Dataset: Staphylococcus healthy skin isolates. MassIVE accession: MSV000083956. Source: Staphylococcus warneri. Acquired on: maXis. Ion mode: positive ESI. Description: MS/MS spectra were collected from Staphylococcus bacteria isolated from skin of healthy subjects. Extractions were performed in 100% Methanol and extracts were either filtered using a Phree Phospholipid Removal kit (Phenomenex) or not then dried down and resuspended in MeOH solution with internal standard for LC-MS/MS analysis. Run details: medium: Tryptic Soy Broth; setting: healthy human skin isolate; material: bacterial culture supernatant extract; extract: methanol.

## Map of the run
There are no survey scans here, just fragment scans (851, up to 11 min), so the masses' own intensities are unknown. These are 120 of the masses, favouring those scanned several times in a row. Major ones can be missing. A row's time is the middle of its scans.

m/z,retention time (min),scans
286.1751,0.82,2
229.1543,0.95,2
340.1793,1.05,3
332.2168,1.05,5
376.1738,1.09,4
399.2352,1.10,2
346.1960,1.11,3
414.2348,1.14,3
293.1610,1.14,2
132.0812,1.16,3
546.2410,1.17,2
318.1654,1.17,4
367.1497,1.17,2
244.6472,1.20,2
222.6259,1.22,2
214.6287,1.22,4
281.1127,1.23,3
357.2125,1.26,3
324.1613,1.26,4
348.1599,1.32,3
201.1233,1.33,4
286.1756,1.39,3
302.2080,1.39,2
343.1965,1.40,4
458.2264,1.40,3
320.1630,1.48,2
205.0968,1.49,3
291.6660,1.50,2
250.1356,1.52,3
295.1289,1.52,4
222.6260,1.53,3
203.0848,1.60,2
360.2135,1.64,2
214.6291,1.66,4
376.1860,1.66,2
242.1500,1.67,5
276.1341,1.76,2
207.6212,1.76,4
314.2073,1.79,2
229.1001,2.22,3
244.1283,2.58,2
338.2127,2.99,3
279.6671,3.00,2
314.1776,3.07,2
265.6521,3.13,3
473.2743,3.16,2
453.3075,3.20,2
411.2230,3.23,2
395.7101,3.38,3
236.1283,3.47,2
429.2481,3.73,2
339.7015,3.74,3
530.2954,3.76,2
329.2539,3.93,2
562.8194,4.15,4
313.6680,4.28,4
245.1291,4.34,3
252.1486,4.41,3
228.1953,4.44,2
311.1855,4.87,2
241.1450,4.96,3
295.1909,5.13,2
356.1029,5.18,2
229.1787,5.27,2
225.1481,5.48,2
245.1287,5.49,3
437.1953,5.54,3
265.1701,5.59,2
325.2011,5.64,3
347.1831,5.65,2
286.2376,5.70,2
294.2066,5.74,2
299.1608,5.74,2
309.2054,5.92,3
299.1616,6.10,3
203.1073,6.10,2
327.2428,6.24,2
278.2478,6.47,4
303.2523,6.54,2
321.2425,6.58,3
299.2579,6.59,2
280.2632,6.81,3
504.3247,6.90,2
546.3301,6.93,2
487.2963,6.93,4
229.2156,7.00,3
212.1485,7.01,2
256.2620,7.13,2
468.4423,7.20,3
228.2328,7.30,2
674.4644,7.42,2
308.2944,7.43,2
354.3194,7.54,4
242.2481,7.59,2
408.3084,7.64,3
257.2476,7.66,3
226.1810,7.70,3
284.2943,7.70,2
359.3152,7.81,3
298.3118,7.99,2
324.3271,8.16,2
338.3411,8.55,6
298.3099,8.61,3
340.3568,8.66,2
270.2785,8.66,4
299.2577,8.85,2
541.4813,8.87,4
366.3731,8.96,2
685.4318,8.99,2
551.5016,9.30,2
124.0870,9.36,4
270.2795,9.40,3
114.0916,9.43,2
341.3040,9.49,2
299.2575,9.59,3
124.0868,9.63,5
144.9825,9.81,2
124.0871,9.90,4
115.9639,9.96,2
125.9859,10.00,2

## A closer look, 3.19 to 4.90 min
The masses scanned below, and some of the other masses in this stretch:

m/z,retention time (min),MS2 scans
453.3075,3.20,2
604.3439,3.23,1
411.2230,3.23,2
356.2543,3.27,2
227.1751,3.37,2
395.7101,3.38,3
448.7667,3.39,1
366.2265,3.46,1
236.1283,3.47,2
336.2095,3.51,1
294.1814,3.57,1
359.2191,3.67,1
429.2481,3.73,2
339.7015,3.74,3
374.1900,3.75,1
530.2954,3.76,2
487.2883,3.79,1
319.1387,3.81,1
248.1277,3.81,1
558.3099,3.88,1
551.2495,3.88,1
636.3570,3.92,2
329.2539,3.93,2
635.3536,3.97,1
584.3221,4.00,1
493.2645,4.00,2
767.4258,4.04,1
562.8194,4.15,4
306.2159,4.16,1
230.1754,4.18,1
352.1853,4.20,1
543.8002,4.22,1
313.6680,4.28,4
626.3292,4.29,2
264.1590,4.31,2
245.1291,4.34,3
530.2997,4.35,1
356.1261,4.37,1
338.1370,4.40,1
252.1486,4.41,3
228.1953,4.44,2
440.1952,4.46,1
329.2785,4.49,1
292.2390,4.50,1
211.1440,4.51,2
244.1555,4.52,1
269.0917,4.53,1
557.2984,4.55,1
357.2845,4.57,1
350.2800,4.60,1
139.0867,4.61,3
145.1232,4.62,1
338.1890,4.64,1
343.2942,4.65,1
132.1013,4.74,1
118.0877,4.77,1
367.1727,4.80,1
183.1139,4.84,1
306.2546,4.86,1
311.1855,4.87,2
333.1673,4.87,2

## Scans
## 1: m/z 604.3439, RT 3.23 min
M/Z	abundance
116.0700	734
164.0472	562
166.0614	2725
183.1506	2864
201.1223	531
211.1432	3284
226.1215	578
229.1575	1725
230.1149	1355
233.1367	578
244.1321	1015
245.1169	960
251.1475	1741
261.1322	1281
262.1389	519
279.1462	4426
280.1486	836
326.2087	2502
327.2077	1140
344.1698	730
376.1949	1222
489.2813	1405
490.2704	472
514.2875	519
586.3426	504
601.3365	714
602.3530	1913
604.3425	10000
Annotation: C29H46N7O7+; most likely C29H45N7O7 as [M+H]+. No structure assigned.
Fragment ions: 604.3425 precursor; 490.2704 C24H36N5O6+; 229.1575 C16H21O+; 226.1215 C15H16NO+; 211.1432 C11H19N2O2+; 201.1223 C9H17N2O3+; 183.1506 C10H19N2O+; 166.0614 C7H8N3O2+; 116.0700 C5H10NO2+

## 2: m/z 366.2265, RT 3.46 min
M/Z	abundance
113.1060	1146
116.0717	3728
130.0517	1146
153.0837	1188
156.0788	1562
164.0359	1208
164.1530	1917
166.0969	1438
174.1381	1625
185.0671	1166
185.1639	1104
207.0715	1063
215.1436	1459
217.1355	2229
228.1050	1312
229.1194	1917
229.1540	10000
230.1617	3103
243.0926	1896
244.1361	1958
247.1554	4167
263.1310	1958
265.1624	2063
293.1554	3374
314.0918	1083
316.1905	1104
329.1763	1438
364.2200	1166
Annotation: By mass alone: 116.0717 C5H10NO2+, 113.1060 C6H13N2+. No formula scored well. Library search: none.

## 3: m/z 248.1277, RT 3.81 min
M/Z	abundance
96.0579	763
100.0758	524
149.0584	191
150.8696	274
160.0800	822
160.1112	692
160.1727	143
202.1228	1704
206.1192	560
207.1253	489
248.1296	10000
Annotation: C14H18NO3+; most likely C14H17NO3 as [M+H]+. No structure assigned.
Fragment ions: 248.1296 precursor; 206.1192 C12H16NO2+ (loss of C2H2O); 202.1228 C13H16NO+ (loss of CH2O2); 160.1112 C11H14N+ (loss of C3H4O3); 149.0584 C9H9O2+ (loss of C5H9NO); 100.0758 C5H10NO+

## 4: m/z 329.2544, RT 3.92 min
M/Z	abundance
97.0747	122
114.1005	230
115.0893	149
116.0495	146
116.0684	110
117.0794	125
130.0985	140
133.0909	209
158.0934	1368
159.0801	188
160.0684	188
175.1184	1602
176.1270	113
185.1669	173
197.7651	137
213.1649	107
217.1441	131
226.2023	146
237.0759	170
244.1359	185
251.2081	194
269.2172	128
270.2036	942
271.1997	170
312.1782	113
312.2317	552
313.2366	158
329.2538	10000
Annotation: C16H33N4O3+; most likely C16H32N4O3 as [M+H]+. No structure assigned. Class: Carboxylic acids and derivatives.
Fragment ions: 329.2538 precursor; 271.1997 C14H27N2O3+ (loss of C2H6N2); 270.2036 C15H28NO3+ (loss of CH5N3); 251.2081 C10H27N4O3+ (loss of C6H6); 176.1270 C8H18NO3+; 175.1184 C6H15N4O2+; 159.0801 C11H11O+; 116.0495 C8H6N+; 114.1005 C5H12N3+; 97.0747 C5H9N2+
Possible structures for C16H32N4O3 [M+H]+ (probability): C10:0 N-Acyl Arginine, CCCCCCCCCC(=O)NC(CCCNC(=N)N)C(=O)O (in silico) 0.11; other 0.89

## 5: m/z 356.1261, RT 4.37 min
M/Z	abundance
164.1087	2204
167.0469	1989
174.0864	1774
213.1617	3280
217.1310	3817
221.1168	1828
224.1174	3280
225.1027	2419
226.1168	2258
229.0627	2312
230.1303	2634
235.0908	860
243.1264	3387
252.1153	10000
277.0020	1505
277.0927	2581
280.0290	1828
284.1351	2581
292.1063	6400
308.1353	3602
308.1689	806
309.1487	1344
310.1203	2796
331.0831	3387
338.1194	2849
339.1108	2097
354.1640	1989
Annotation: Mass differences fit CH2O2 to 310.1203. Formula candidates: C15H22N3O5S+ 0.52. If right, neutral C15H21N3O5S, [M+H]+. Under C15H22N3O5S+: fragment formulas: 338.1194 C15H20N3O4S+, 310.1203 C14H20N3O3S+, 235.0908 C12H15N2OS+, 226.1168 C10H16N3O3+, 224.1174 C14H14N3+, 221.1168 C13H17O3+, 174.0864 C6H12N3O3+. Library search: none.

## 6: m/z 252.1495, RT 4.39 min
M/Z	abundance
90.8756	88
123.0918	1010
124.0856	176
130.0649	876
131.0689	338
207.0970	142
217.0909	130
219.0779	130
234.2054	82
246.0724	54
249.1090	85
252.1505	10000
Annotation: C16H18N3+; most likely C16H17N3 as [M+H]+. No structure assigned. A better scan would help confirm this.
Fragment ions: 252.1505 precursor; 130.0649 C9H8N+; 124.0856 C6H10N3+; 123.0918 C7H11N2+

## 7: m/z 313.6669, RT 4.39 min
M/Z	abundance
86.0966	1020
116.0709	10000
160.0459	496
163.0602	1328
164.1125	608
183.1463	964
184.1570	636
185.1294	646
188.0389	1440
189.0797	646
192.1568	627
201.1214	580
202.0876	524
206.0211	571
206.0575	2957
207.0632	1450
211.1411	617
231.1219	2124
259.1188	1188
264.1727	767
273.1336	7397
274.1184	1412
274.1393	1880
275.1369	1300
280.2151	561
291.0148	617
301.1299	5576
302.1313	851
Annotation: By mass alone: 86.0966 C5H12N+. No formula scored well. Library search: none.

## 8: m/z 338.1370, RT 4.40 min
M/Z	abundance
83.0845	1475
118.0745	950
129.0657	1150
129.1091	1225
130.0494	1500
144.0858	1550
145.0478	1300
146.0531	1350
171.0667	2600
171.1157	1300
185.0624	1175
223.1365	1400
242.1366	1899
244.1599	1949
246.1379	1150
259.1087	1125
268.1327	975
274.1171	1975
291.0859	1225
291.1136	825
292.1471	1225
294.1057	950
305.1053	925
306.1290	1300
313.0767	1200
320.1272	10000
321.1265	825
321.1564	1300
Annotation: Ion formula probably C20H20NO4+.
Fragment ions: 320.1272 C20H18NO3+ (loss of H2O); 268.1327 C17H18NO2+ (loss of C3H2O2); 259.1087 C19H15O+ (loss of CH5NO3); 171.1157 C13H15+; 171.0667 C8H11O4+; 145.0478 C6H9O4+; 130.0494 C5H8NO3+; 83.0845 C6H11+

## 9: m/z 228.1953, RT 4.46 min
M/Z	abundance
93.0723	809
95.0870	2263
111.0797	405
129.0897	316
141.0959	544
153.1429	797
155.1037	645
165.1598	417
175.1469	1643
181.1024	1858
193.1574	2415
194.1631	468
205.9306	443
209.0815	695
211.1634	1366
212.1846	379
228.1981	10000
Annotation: Ion formula probably C13H26NO2+.

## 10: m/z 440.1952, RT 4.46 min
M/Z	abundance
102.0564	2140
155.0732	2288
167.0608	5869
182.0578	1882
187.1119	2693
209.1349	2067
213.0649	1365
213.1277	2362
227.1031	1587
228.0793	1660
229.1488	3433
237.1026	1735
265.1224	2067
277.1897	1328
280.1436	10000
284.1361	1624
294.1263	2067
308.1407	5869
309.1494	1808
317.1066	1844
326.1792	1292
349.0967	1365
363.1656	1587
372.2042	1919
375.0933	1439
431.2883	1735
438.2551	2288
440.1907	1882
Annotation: C22H26N5O5+; most likely C22H25N5O5 as [M+H]+. No structure assigned. A better scan would help confirm this.
Fragment ions: 440.1907 precursor; 308.1407 C18H18N3O2+; 294.1263 C17H16N3O2+; 280.1436 C17H18N3O+; 265.1224 C18H17O2+; 237.1026 C15H13N2O+; 228.0793 C17H10N+; 227.1031 C10H15N2O4+; 213.1277 C15H17O+; 213.0649 C12H9N2O2+; 187.1119 C13H15O+; 167.0608 C11H7N2+; 102.0564 C4H8NO2+
Possible structures for C22H25N5O5 [M+H]+ (probability): CC(C)CC(NC(=O)c1cc2c(cn1)[nH]c1ccccc12)C(=O)NC(CC(N)=O)C(=O)O (in silico) 0.13; other 0.87

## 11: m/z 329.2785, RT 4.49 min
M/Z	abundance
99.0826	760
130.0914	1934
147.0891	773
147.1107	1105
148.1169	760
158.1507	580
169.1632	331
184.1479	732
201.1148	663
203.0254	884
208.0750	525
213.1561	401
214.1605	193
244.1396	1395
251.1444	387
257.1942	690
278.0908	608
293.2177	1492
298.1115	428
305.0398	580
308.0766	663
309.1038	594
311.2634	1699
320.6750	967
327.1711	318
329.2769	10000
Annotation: Ion formula probably C18H37N2O3+. A better scan would help confirm this.

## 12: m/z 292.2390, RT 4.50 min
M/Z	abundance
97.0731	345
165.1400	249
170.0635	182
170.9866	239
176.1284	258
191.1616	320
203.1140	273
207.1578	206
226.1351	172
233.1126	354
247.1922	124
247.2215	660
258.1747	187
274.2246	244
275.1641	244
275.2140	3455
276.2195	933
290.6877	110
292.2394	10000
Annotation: Mass differences fit NH3 to 275.2140. Formula candidates: C17H30N3O+ 0.83. If right, neutral C17H29N3O, [M+H]+. Under C17H30N3O+: assigned ions: 275.2140 C17H27N2O+, 274.2246 C17H28N3+, 165.1400 C10H17N2+. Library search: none.

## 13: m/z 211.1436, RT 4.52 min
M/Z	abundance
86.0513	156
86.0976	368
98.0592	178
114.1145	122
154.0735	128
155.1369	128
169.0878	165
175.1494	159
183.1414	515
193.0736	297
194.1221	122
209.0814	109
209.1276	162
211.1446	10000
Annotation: Ion formula probably C11H19N2O2+.

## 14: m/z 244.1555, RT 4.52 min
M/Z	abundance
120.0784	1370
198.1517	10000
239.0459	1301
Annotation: The ion is C12H22NO4+. A better scan would help confirm this.

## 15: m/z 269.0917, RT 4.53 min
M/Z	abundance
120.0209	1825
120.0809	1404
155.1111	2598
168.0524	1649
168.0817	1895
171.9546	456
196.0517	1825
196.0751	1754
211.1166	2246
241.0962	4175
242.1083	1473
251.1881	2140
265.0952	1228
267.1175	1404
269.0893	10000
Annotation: C15H13N2O3+; most likely C15H12N2O3 as [M+H]+. No structure assigned. A better scan would help confirm this.
Fragment ions: 269.0893 precursor; 241.0962 C14H13N2O2+ (loss of CO); 196.0751 C13H10NO+ (loss of C2H3NO2); 168.0817 C12H10N+

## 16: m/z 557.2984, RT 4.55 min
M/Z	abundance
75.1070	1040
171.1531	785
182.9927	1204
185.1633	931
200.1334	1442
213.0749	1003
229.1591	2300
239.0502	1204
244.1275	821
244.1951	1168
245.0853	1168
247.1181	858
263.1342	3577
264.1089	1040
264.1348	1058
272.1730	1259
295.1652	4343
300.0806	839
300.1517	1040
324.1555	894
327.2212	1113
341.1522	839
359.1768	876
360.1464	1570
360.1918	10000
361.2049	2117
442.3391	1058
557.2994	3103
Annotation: C29H41N4O7+; most likely C29H40N4O7 as [M+H]+. No structure assigned. A better scan would help confirm this.
Fragment ions: 557.2994 precursor; 360.1464 C19H22NO6+; 359.1768 C16H27N2O7+; 341.1522 C19H21N2O4+; 295.1652 C15H23N2O4+; 264.1089 C10H18NO7+; 263.1342 C9H19N4O5+; 245.0853 C8H13N4O5+; 244.1275 C10H18N3O4+; 229.1591 C16H21O+; 185.1633 C10H21N2O+

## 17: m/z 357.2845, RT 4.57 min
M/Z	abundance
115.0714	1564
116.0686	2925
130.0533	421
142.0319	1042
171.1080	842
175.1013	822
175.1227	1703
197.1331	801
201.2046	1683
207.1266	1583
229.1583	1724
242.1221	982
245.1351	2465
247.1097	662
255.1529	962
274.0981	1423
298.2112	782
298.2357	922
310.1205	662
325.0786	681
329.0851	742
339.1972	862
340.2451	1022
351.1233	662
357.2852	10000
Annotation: Ion formula probably C18H37N4O3+. A better scan would help confirm this.

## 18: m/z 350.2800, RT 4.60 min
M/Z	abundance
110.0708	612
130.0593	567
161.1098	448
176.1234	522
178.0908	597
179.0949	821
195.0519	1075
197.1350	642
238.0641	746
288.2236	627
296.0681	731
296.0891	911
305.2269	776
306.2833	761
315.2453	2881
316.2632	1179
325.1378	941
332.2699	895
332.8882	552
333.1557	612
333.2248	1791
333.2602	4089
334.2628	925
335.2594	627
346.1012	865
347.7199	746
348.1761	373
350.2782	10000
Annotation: Ion formula probably C20H36N3O2+.

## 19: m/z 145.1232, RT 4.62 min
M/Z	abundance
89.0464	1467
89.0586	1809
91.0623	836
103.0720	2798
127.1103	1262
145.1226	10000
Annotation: Ion formula probably C8H17O2+.

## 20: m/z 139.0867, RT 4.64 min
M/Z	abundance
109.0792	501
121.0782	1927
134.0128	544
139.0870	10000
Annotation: The ion is C7H11N2O+. A better scan would help confirm this.

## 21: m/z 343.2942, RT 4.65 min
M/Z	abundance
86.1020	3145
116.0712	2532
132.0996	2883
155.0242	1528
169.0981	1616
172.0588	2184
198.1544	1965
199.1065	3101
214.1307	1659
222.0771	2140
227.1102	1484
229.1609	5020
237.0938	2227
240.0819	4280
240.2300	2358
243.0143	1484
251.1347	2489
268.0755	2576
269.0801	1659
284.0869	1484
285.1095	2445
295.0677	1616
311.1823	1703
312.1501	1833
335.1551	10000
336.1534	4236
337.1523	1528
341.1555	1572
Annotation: Ion formula probably C19H39N2O3+. A better scan would help confirm this. Much of the strong signal is not assigned to this ion.

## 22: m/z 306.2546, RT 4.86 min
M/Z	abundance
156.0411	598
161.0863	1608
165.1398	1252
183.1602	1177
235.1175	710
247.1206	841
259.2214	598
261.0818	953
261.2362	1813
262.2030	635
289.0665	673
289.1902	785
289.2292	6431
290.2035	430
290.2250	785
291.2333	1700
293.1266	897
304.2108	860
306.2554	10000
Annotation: Mass differences fit NH3 to 289.2292. Formula candidates: C18H32N3O+ 0.67. If right, neutral C18H31N3O, [M+H]+. Under C18H32N3O+: fragment formulas: 290.2250 C17H28N3O+, 289.2292 C18H29N2O+, 165.1398 C10H17N2+. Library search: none.

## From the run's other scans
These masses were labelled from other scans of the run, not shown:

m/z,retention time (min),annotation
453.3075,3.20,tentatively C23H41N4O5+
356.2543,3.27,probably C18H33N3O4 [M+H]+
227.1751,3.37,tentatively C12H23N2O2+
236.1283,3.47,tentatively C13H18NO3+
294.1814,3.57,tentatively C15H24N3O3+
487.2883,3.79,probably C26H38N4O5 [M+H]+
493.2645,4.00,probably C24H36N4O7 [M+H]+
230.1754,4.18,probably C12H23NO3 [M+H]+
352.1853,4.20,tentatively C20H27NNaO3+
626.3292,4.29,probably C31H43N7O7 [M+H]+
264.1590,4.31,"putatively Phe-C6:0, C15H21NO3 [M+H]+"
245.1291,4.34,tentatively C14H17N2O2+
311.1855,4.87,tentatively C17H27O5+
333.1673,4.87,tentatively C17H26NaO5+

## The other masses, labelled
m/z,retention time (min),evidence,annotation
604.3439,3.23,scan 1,probably C29H45N7O7 [M+H]+
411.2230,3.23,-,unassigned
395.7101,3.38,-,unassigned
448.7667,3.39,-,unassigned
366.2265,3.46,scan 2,unassigned
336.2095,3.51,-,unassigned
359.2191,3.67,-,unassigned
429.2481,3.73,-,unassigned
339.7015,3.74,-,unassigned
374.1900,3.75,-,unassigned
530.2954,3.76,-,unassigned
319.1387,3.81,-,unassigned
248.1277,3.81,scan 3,probably C14H17NO3 [M+H]+
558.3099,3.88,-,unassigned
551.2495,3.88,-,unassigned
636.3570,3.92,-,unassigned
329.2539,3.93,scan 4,probably C16H32N4O3 [M+H]+
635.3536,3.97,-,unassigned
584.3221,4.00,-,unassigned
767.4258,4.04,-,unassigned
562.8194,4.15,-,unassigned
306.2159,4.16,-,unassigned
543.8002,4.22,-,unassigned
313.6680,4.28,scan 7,unassigned
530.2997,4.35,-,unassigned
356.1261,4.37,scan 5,unassigned
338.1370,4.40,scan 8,tentatively C20H20NO4+
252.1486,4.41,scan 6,probably C16H17N3 [M+H]+
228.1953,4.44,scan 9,tentatively C13H26NO2+
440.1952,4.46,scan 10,probably C22H25N5O5 [M+H]+
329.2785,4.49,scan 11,tentatively C18H37N2O3+
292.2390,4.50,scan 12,unassigned
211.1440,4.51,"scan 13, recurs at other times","tentatively C11H19N2O2+ (perhaps background, or a peak's tail)"
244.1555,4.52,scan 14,probably C12H22NO4+
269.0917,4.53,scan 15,probably C15H12N2O3 [M+H]+
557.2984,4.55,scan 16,probably C29H40N4O7 [M+H]+
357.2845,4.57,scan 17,tentatively C18H37N4O3+
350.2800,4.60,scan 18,tentatively C20H36N3O2+
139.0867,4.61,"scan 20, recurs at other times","probably C7H11N2O+ (perhaps background, or a peak's tail)"
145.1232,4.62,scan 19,tentatively C8H17O2+
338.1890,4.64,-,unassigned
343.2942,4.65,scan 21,tentatively C19H39N2O3+ (the spectrum may be mixed)
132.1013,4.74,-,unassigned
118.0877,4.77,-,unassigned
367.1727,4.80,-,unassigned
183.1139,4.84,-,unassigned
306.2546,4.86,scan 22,unassigned